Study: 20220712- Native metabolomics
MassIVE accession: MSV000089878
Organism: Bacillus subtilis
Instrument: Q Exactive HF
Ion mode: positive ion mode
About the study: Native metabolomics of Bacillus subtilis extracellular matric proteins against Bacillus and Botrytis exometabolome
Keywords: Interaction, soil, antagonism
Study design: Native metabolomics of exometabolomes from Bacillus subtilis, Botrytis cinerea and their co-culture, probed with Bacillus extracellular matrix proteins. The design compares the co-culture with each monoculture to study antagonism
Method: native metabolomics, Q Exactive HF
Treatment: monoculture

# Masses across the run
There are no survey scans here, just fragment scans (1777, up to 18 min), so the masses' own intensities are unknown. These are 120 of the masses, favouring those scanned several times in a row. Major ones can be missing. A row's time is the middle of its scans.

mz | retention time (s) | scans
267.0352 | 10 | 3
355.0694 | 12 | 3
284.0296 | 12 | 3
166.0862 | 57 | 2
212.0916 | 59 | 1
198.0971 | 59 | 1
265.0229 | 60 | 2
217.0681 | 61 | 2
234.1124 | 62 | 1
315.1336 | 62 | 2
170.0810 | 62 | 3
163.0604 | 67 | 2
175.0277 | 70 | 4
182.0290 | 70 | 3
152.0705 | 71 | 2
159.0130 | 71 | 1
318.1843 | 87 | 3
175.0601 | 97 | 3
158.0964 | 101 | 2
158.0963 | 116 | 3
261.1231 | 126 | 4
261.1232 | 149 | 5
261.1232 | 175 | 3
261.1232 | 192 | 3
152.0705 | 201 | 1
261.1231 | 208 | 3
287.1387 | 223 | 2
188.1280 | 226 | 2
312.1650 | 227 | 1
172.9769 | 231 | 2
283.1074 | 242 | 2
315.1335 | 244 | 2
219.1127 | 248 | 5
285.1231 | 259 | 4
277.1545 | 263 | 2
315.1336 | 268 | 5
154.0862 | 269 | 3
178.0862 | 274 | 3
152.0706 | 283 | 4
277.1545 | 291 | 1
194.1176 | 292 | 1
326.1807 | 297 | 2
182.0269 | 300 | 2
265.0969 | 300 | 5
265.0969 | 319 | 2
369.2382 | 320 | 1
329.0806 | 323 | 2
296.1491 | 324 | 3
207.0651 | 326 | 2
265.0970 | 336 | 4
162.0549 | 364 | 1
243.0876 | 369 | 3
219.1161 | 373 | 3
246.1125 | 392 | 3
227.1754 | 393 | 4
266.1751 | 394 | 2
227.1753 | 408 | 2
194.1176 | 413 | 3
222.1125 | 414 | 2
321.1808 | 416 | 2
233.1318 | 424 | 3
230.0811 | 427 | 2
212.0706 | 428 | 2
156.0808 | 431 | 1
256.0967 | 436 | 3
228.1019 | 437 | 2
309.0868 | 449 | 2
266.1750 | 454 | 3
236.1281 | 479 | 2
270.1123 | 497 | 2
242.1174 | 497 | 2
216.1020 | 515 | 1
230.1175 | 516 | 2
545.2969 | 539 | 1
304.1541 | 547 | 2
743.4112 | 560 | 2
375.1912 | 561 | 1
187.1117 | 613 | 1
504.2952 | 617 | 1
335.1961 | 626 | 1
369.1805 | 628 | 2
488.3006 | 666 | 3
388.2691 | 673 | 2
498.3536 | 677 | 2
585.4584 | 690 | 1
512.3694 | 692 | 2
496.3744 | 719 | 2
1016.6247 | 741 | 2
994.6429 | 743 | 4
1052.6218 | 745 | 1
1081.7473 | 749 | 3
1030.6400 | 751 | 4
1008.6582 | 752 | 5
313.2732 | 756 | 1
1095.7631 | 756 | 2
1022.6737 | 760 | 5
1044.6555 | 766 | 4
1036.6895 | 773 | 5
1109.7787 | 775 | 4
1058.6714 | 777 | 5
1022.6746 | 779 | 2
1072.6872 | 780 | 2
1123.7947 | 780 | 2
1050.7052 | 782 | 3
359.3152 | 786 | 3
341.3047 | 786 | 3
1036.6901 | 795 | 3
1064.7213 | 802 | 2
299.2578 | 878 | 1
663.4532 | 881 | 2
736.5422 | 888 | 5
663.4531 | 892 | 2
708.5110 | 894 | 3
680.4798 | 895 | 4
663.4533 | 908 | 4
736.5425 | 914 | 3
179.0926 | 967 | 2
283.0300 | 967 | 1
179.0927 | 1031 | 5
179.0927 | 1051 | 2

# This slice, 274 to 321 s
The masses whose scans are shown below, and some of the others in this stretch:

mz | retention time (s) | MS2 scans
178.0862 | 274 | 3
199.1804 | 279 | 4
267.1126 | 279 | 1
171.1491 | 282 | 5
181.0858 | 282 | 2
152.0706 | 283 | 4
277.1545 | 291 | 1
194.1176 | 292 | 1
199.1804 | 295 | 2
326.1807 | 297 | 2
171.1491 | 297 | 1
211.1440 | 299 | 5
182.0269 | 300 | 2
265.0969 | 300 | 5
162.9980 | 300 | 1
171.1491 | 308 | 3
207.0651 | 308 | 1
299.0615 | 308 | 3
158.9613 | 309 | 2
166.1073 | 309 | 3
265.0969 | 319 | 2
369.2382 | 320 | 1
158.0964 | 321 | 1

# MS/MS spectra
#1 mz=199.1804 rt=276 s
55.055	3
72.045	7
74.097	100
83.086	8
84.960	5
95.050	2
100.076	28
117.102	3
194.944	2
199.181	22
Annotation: Ion C11H23N2O+, likely [M+H]+ of C11H22N2O; structure open.
Candidates for C11H22N2O [M+H]+, with the chance of each:
3-cyclohexyl-1,1-diethylurea, CCN(CC)C(=O)NC1CCCCC1, p=0.20
something else, p=0.80
Fragment ions:
m/z 72.045 C3H6NO+
m/z 74.097 C4H12N+
m/z 83.086 C6H11+
m/z 100.076 C5H10NO+
m/z 199.181 precursor

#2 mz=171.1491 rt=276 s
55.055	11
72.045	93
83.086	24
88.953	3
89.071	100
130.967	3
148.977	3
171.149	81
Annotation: Ion C9H19N2O+, likely [M+H]+ of C9H18N2O; structure open.
Candidates for C9H18N2O [M+H]+, with the chance of each:
3-Cyclohexyl-1,1-dimethylurea, CN(C)C(=O)NC1CCCCC1, p=0.28
something else, p=0.72
Fragment ions:
m/z 55.055 C4H7+
m/z 72.045 C3H6NO+
m/z 83.086 C6H11+
m/z 89.071 C3H9N2O+
m/z 171.149 precursor

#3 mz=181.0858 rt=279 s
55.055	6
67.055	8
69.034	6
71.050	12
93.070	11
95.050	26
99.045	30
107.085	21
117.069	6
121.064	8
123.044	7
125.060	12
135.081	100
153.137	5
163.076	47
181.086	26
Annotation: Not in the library, but it fragments like Phloroglucinol (Oc1cc(O)cc(O)c1) offset by +54.0470 = +C4H6. Likely C10H12O3, observed as [M+H]+. The link is tentative.
Fragment ions:
m/z 71.050 C4H7O+
m/z 99.045 C5H7O2+
m/z 107.085 C8H11+
m/z 121.064 C8H9O+
m/z 123.044 C7H7O2+
m/z 135.081 C9H11O+
m/z 163.076 C10H11O2+
m/z 181.086 precursor

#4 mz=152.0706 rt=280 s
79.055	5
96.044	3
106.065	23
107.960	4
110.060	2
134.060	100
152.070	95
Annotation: Ion C8H10NO2+, likely [M+H]+ of C8H9NO2; structure open.
Fragment ions:
m/z 79.055 C6H7+
m/z 106.065 C7H8N+
m/z 134.060 C8H8NO+
m/z 152.070 precursor

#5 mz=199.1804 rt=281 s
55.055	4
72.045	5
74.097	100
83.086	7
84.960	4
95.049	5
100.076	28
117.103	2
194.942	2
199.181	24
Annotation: Ion C11H23N2O+, likely [M+H]+ of C11H22N2O; structure open. Class: Organic carbonic acids and derivatives.
Candidates for C11H22N2O [M+H]+, with the chance of each:
3-cyclohexyl-1,1-diethylurea, CCN(CC)C(=O)NC1CCCCC1, p=0.20
something else, p=0.80
Fragment ions:
m/z 72.045 C3H6NO+
m/z 74.097 C4H12N+
m/z 83.086 C6H11+
m/z 95.049 C6H7O+
m/z 100.076 C5H10NO+
m/z 199.181 precursor

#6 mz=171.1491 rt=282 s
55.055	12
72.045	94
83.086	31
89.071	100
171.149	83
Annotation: Ion C9H19N2O+, likely [M+H]+ of C9H18N2O; structure open.
Candidates for C9H18N2O [M+H]+, with the chance of each:
3-Cyclohexyl-1,1-dimethylurea, CN(C)C(=O)NC1CCCCC1, p=0.28
something else, p=0.72
Fragment ions:
m/z 55.055 C4H7+
m/z 72.045 C3H6NO+
m/z 83.086 C6H11+
m/z 89.071 C3H9N2O+
m/z 171.149 precursor

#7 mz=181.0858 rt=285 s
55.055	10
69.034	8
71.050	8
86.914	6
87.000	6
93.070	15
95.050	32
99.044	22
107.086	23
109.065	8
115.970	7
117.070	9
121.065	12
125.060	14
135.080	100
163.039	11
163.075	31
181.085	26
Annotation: The ion is C10H13O3+.
Fragment ions:
m/z 55.055 C4H7+
m/z 69.034 C4H5O+
m/z 71.050 C4H7O+
m/z 93.070 C7H9+
m/z 95.050 C6H7O+
m/z 99.044 C5H7O2+
m/z 107.086 C8H11+
m/z 109.065 C7H9O+
m/z 117.070 C9H9+
m/z 121.065 C8H9O+
m/z 125.060 C7H9O2+
m/z 135.080 C9H11O+
m/z 163.075 C10H11O2+
m/z 181.085 precursor

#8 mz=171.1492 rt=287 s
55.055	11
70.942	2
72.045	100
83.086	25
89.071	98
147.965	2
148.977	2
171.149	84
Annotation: Ion C9H19N2O+, likely [M+H]+ of C9H18N2O; structure open.
Candidates for C9H18N2O [M+H]+, with the chance of each:
3-Cyclohexyl-1,1-dimethylurea, CN(C)C(=O)NC1CCCCC1, p=0.28
something else, p=0.72
Fragment ions:
m/z 55.055 C4H7+
m/z 72.045 C3H6NO+
m/z 83.086 C6H11+
m/z 89.071 C3H9N2O+
m/z 171.149 precursor

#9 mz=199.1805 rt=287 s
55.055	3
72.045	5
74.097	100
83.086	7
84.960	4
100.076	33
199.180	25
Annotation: Ion C11H23N2O+, likely [M+H]+ of C11H22N2O; structure open. Class: Organic carbonic acids and derivatives.
Candidates for C11H22N2O [M+H]+, with the chance of each:
3-cyclohexyl-1,1-diethylurea, CCN(CC)C(=O)NC1CCCCC1, p=0.20
something else, p=0.80
Fragment ions:
m/z 72.045 C3H6NO+
m/z 74.097 C4H12N+
m/z 83.086 C6H11+
m/z 100.076 C5H10NO+
m/z 199.180 precursor

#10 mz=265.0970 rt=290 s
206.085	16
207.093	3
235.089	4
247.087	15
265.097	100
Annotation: Ion C16H13N2O2+, likely [M+H]+ of C16H12N2O2; structure open.
Candidates for C16H12N2O2 [M+H]+, with the chance of each:
Perlolyrine, OCc1ccc(-c2nccc3c2[nH]c2ccccc23)o1, p=0.23
[2-(9H-pyrido[3,4-b]indol-1-yl)furan-3-yl]methanol, OCc1ccoc1-c1nccc2c1[nH]c1ccccc12, p=0.23
OCc1ccc(-c2nccc3[nH]c4ccccc4c23)o1, p=0.08
[1-(furan-3-yl)-9H-pyrido[3,4-b]indol-7-yl]methanol, OCc1ccc2c(c1)[nH]c1c(-c3ccoc3)nccc12, p=0.03
something else, p=0.43
Fragment ions:
m/z 206.085 C14H10N2+•
m/z 207.093 C14H11N2+
m/z 247.087 C16H11N2O+
m/z 265.097 precursor

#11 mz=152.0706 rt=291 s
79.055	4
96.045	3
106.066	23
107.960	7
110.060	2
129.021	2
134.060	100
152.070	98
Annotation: Ion C8H10NO2+, likely [M+H]+ of C8H9NO2; structure open.
Fragment ions:
m/z 79.055 C6H7+
m/z 106.066 C7H8N+
m/z 134.060 C8H8NO+
m/z 152.070 precursor

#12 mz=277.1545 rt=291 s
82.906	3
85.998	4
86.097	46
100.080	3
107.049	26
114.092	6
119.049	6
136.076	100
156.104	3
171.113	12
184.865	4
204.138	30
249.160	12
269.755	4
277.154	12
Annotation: Putatively Cyclo(Tyr-Leu) (C15H20N2O3, [M+H]+): N1C(=O)C(CC(C)C)NC(=O)C1Cc1ccc(O)cc1 No standard was run, so an isomer is possible.
Fragment ions:
m/z 86.097 C5H12N+
m/z 107.049 C7H7O+
m/z 136.076 C8H10NO+
m/z 171.113 C8H15N2O2+
m/z 204.138 C13H18NO+
m/z 277.154 precursor

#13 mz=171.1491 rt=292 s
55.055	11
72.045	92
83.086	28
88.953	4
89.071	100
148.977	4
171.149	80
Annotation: Ion C9H19N2O+, likely [M+H]+ of C9H18N2O; structure open.
Candidates for C9H18N2O [M+H]+, with the chance of each:
3-Cyclohexyl-1,1-dimethylurea, CN(C)C(=O)NC1CCCCC1, p=0.28
something else, p=0.72
Fragment ions:
m/z 55.055 C4H7+
m/z 72.045 C3H6NO+
m/z 83.086 C6H11+
m/z 89.071 C3H9N2O+
m/z 171.149 precursor

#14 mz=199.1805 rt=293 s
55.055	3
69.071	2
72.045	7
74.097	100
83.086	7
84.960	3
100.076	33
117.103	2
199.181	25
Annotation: Ion C11H23N2O+, likely [M+H]+ of C11H22N2O; structure open.
Candidates for C11H22N2O [M+H]+, with the chance of each:
3-cyclohexyl-1,1-diethylurea, CCN(CC)C(=O)NC1CCCCC1, p=0.20
something else, p=0.80
Fragment ions:
m/z 72.045 C3H6NO+
m/z 74.097 C4H12N+
m/z 83.086 C6H11+
m/z 100.076 C5H10NO+
m/z 199.181 precursor

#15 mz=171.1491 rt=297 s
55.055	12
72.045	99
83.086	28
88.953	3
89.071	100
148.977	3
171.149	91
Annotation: Ion C9H19N2O+, likely [M+H]+ of C9H18N2O; structure open.
Candidates for C9H18N2O [M+H]+, with the chance of each:
3-Cyclohexyl-1,1-dimethylurea, CN(C)C(=O)NC1CCCCC1, p=0.28
something else, p=0.72
Fragment ions:
m/z 55.055 C4H7+
m/z 72.045 C3H6NO+
m/z 83.086 C6H11+
m/z 89.071 C3H9N2O+
m/z 171.149 precursor

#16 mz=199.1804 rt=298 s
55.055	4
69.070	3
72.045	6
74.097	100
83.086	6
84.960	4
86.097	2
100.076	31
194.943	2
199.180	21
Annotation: Ion C11H23N2O+, likely [M+H]+ of C11H22N2O; structure open.
Candidates for C11H22N2O [M+H]+, with the chance of each:
3-cyclohexyl-1,1-diethylurea, CCN(CC)C(=O)NC1CCCCC1, p=0.20
something else, p=0.80
Fragment ions:
m/z 72.045 C3H6NO+
m/z 74.097 C4H12N+
m/z 83.086 C6H11+
m/z 100.076 C5H10NO+
m/z 199.180 precursor

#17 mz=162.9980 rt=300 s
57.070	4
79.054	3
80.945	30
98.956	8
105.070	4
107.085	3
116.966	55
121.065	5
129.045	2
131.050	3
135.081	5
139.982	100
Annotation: Reads as inorganic or metal-containing ion.

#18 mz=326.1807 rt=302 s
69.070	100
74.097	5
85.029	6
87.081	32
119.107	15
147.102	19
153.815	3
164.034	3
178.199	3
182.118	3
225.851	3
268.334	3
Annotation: Best ion formula, uncertain: C13H28NO8+.
Fragment ions:
m/z 69.070 C5H9+
m/z 85.029 C4H5O2+
m/z 87.081 C5H11O+
m/z 119.107 C6H15O2+
m/z 147.102 C7H15O3+

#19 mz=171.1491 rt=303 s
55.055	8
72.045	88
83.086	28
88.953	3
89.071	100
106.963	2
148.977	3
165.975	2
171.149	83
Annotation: Ion C9H19N2O+, likely [M+H]+ of C9H18N2O; structure open.
Candidates for C9H18N2O [M+H]+, with the chance of each:
3-Cyclohexyl-1,1-dimethylurea, CN(C)C(=O)NC1CCCCC1, p=0.28
something else, p=0.72
Fragment ions:
m/z 55.055 C4H7+
m/z 72.045 C3H6NO+
m/z 83.086 C6H11+
m/z 89.071 C3H9N2O+
m/z 171.149 precursor

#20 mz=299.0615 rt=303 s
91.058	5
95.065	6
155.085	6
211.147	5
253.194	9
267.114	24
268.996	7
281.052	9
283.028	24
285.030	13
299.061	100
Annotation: Mass differences fit H2O to 281.052.

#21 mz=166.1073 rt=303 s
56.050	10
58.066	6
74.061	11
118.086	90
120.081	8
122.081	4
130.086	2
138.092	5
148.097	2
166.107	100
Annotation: Tentatively 2-hydroxy-N,N-bis(2-hydroxyethyl)ethanamine oxide, [O-][N+](CCO)(CCO)CCO (C6H15NO4, [M+H]+).
Candidates for C6H15NO4 [M+H]+, with the chance of each:
2-hydroxy-N,N-bis(2-hydroxyethyl)ethanamine oxide, [O-][N+](CCO)(CCO)CCO, p=0.63
something else, p=0.37
Fragment ions:
m/z 56.050 C3H6N+
m/z 58.066 C3H8N+
m/z 74.061 C3H8NO+
m/z 118.086 C5H12NO2+
m/z 122.081 C4H12NO3+
m/z 166.107 precursor

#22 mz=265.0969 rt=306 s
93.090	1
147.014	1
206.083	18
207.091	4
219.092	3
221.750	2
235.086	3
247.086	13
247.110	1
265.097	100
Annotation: [M+H]+ of C16H12N2O2, probably Perlolyrine, OCc1ccc(-c2nccc3c2[nH]c2ccccc23)o1.
Candidates for C16H12N2O2 [M+H]+, with the chance of each:
Perlolyrine, OCc1ccc(-c2nccc3c2[nH]c2ccccc23)o1, p=0.72
something else, p=0.28
Fragment ions:
m/z 206.083 C14H10N2+•
m/z 207.091 C14H11N2+
m/z 219.092 C15H11N2+
m/z 265.097 precursor

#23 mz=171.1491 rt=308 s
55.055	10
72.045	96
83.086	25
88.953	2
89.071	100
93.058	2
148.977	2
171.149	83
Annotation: Ion C9H19N2O+, likely [M+H]+ of C9H18N2O; structure open.
Candidates for C9H18N2O [M+H]+, with the chance of each:
3-Cyclohexyl-1,1-dimethylurea, CN(C)C(=O)NC1CCCCC1, p=0.28
something else, p=0.72
Fragment ions:
m/z 55.055 C4H7+
m/z 72.045 C3H6NO+
m/z 83.086 C6H11+
m/z 89.071 C3H9N2O+
m/z 171.149 precursor

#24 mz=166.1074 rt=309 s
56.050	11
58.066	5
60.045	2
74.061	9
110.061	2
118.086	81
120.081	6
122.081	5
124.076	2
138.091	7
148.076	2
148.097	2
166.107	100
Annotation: Tentatively 2-hydroxy-N,N-bis(2-hydroxyethyl)ethanamine oxide, [O-][N+](CCO)(CCO)CCO (C6H15NO4, [M+H]+).
Candidates for C6H15NO4 [M+H]+, with the chance of each:
2-hydroxy-N,N-bis(2-hydroxyethyl)ethanamine oxide, [O-][N+](CCO)(CCO)CCO, p=0.63
something else, p=0.37
Fragment ions:
m/z 56.050 C3H6N+
m/z 58.066 C3H8N+
m/z 74.061 C3H8NO+
m/z 118.086 C5H12NO2+
m/z 122.081 C4H12NO3+
m/z 166.107 precursor

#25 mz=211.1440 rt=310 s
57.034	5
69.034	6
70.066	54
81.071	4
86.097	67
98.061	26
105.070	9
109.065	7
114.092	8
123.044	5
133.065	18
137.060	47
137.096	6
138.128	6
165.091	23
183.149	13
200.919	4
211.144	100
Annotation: [M+H]+ of C11H18N2O2; probably Cyclo(proline-leucine), CC(C)CC1NC(=O)C2CCCN2C1=O or a near isomer.
Fragment ions:
m/z 57.034 C3H5O+
m/z 69.034 C4H5O+
m/z 70.066 C4H8N+
m/z 81.071 C6H9+
m/z 86.097 C5H12N+
m/z 98.061 C5H8NO+
m/z 105.070 C8H9+
m/z 109.065 C7H9O+
m/z 114.092 C6H12NO+
m/z 123.044 C7H7O2+
m/z 133.065 C9H9O+
m/z 137.060 C8H9O2+
m/z 137.096 C9H13O+
m/z 138.128 C9H16N+
m/z 165.091 C10H13O2+
m/z 183.149 C10H19N2O+
m/z 211.144 precursor

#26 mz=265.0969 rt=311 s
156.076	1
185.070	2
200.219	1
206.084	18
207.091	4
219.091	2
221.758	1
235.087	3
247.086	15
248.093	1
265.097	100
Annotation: [M+H]+ of C16H12N2O2, probably Perlolyrine, OCc1ccc(-c2nccc3c2[nH]c2ccccc23)o1.
Candidates for C16H12N2O2 [M+H]+, with the chance of each:
Perlolyrine, OCc1ccc(-c2nccc3c2[nH]c2ccccc23)o1, p=0.73
something else, p=0.27
Fragment ions:
m/z 185.070 C11H9N2O+
m/z 206.084 C14H10N2+•
m/z 207.091 C14H11N2+
m/z 219.091 C15H11N2+
m/z 235.087 C15H11N2O+
m/z 247.086 C16H11N2O+
m/z 265.097 precursor

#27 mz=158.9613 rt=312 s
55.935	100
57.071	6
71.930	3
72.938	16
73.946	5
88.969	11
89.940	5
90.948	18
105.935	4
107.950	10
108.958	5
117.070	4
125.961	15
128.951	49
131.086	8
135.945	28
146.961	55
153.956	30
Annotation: Reads as salt cluster ion.

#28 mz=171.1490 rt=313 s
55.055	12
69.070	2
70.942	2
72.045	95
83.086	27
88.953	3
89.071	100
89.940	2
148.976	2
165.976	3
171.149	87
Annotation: Ion C9H19N2O+, likely [M+H]+ of C9H18N2O; structure open.
Candidates for C9H18N2O [M+H]+, with the chance of each:
3-Cyclohexyl-1,1-dimethylurea, CN(C)C(=O)NC1CCCCC1, p=0.28
something else, p=0.72
Fragment ions:
m/z 55.055 C4H7+
m/z 72.045 C3H6NO+
m/z 83.086 C6H11+
m/z 89.071 C3H9N2O+
m/z 171.149 precursor

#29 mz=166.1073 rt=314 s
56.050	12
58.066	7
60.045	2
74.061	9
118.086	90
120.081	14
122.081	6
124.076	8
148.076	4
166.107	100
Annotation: Tentatively 2-hydroxy-N,N-bis(2-hydroxyethyl)ethanamine oxide, [O-][N+](CCO)(CCO)CCO (C6H15NO4, [M+H]+).
Candidates for C6H15NO4 [M+H]+, with the chance of each:
2-hydroxy-N,N-bis(2-hydroxyethyl)ethanamine oxide, [O-][N+](CCO)(CCO)CCO, p=0.63
something else, p=0.37
Fragment ions:
m/z 56.050 C3H6N+
m/z 58.066 C3H8N+
m/z 74.061 C3H8NO+
m/z 118.086 C5H12NO2+
m/z 122.081 C4H12NO3+
m/z 166.107 precursor

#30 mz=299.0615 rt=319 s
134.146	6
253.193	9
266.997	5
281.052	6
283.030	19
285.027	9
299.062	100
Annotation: Reads as metal adduct ion.

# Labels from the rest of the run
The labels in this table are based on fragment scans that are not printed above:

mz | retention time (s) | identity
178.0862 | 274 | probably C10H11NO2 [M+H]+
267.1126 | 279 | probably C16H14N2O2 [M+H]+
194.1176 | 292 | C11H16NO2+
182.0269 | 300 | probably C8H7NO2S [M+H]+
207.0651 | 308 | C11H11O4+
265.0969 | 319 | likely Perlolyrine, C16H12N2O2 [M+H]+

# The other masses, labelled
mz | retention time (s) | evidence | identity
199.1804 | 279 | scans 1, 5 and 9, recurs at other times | probably C11H22N2O [M+H]+ (perhaps background, or a peak's tail)
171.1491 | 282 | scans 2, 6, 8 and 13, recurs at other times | probably C9H18N2O [M+H]+ (perhaps background, or a peak's tail)
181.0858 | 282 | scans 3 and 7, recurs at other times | probably C10H12O3 [M+H]+ (perhaps background, or a peak's tail)
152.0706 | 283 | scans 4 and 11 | probably C8H9NO2 [M+H]+
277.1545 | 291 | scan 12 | putatively Cyclo(Tyr-Leu) or an isomer, C15H20N2O3 [M+H]+
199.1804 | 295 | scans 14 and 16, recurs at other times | probably C11H22N2O [M+H]+ (perhaps background, or a peak's tail)
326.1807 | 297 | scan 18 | tentatively C13H28NO8+
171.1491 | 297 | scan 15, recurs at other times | probably C9H18N2O [M+H]+ (perhaps background, or a peak's tail)
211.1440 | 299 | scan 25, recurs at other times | likely Cyclo(proline-leucine) or an isomer, C11H18N2O2 [M+H]+ (perhaps background, or a peak's tail)
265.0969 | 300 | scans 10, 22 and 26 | likely Perlolyrine, C16H12N2O2 [M+H]+
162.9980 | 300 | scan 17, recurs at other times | probably an inorganic or metal-containing ion (perhaps background, or a peak's tail)
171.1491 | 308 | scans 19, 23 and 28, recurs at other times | probably C9H18N2O [M+H]+ (perhaps background, or a peak's tail)
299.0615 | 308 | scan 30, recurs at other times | probably a metal adduct ion (perhaps background, or a peak's tail)
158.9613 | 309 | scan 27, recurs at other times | probably a salt cluster ion (perhaps background, or a peak's tail)
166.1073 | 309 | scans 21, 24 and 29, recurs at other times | tentatively 2-hydroxy-N,N-bis(2-hydroxyethyl)ethanamine oxide, C6H15NO4 [M+H]+, usually a lab contaminant (perhaps background, or a peak's tail)
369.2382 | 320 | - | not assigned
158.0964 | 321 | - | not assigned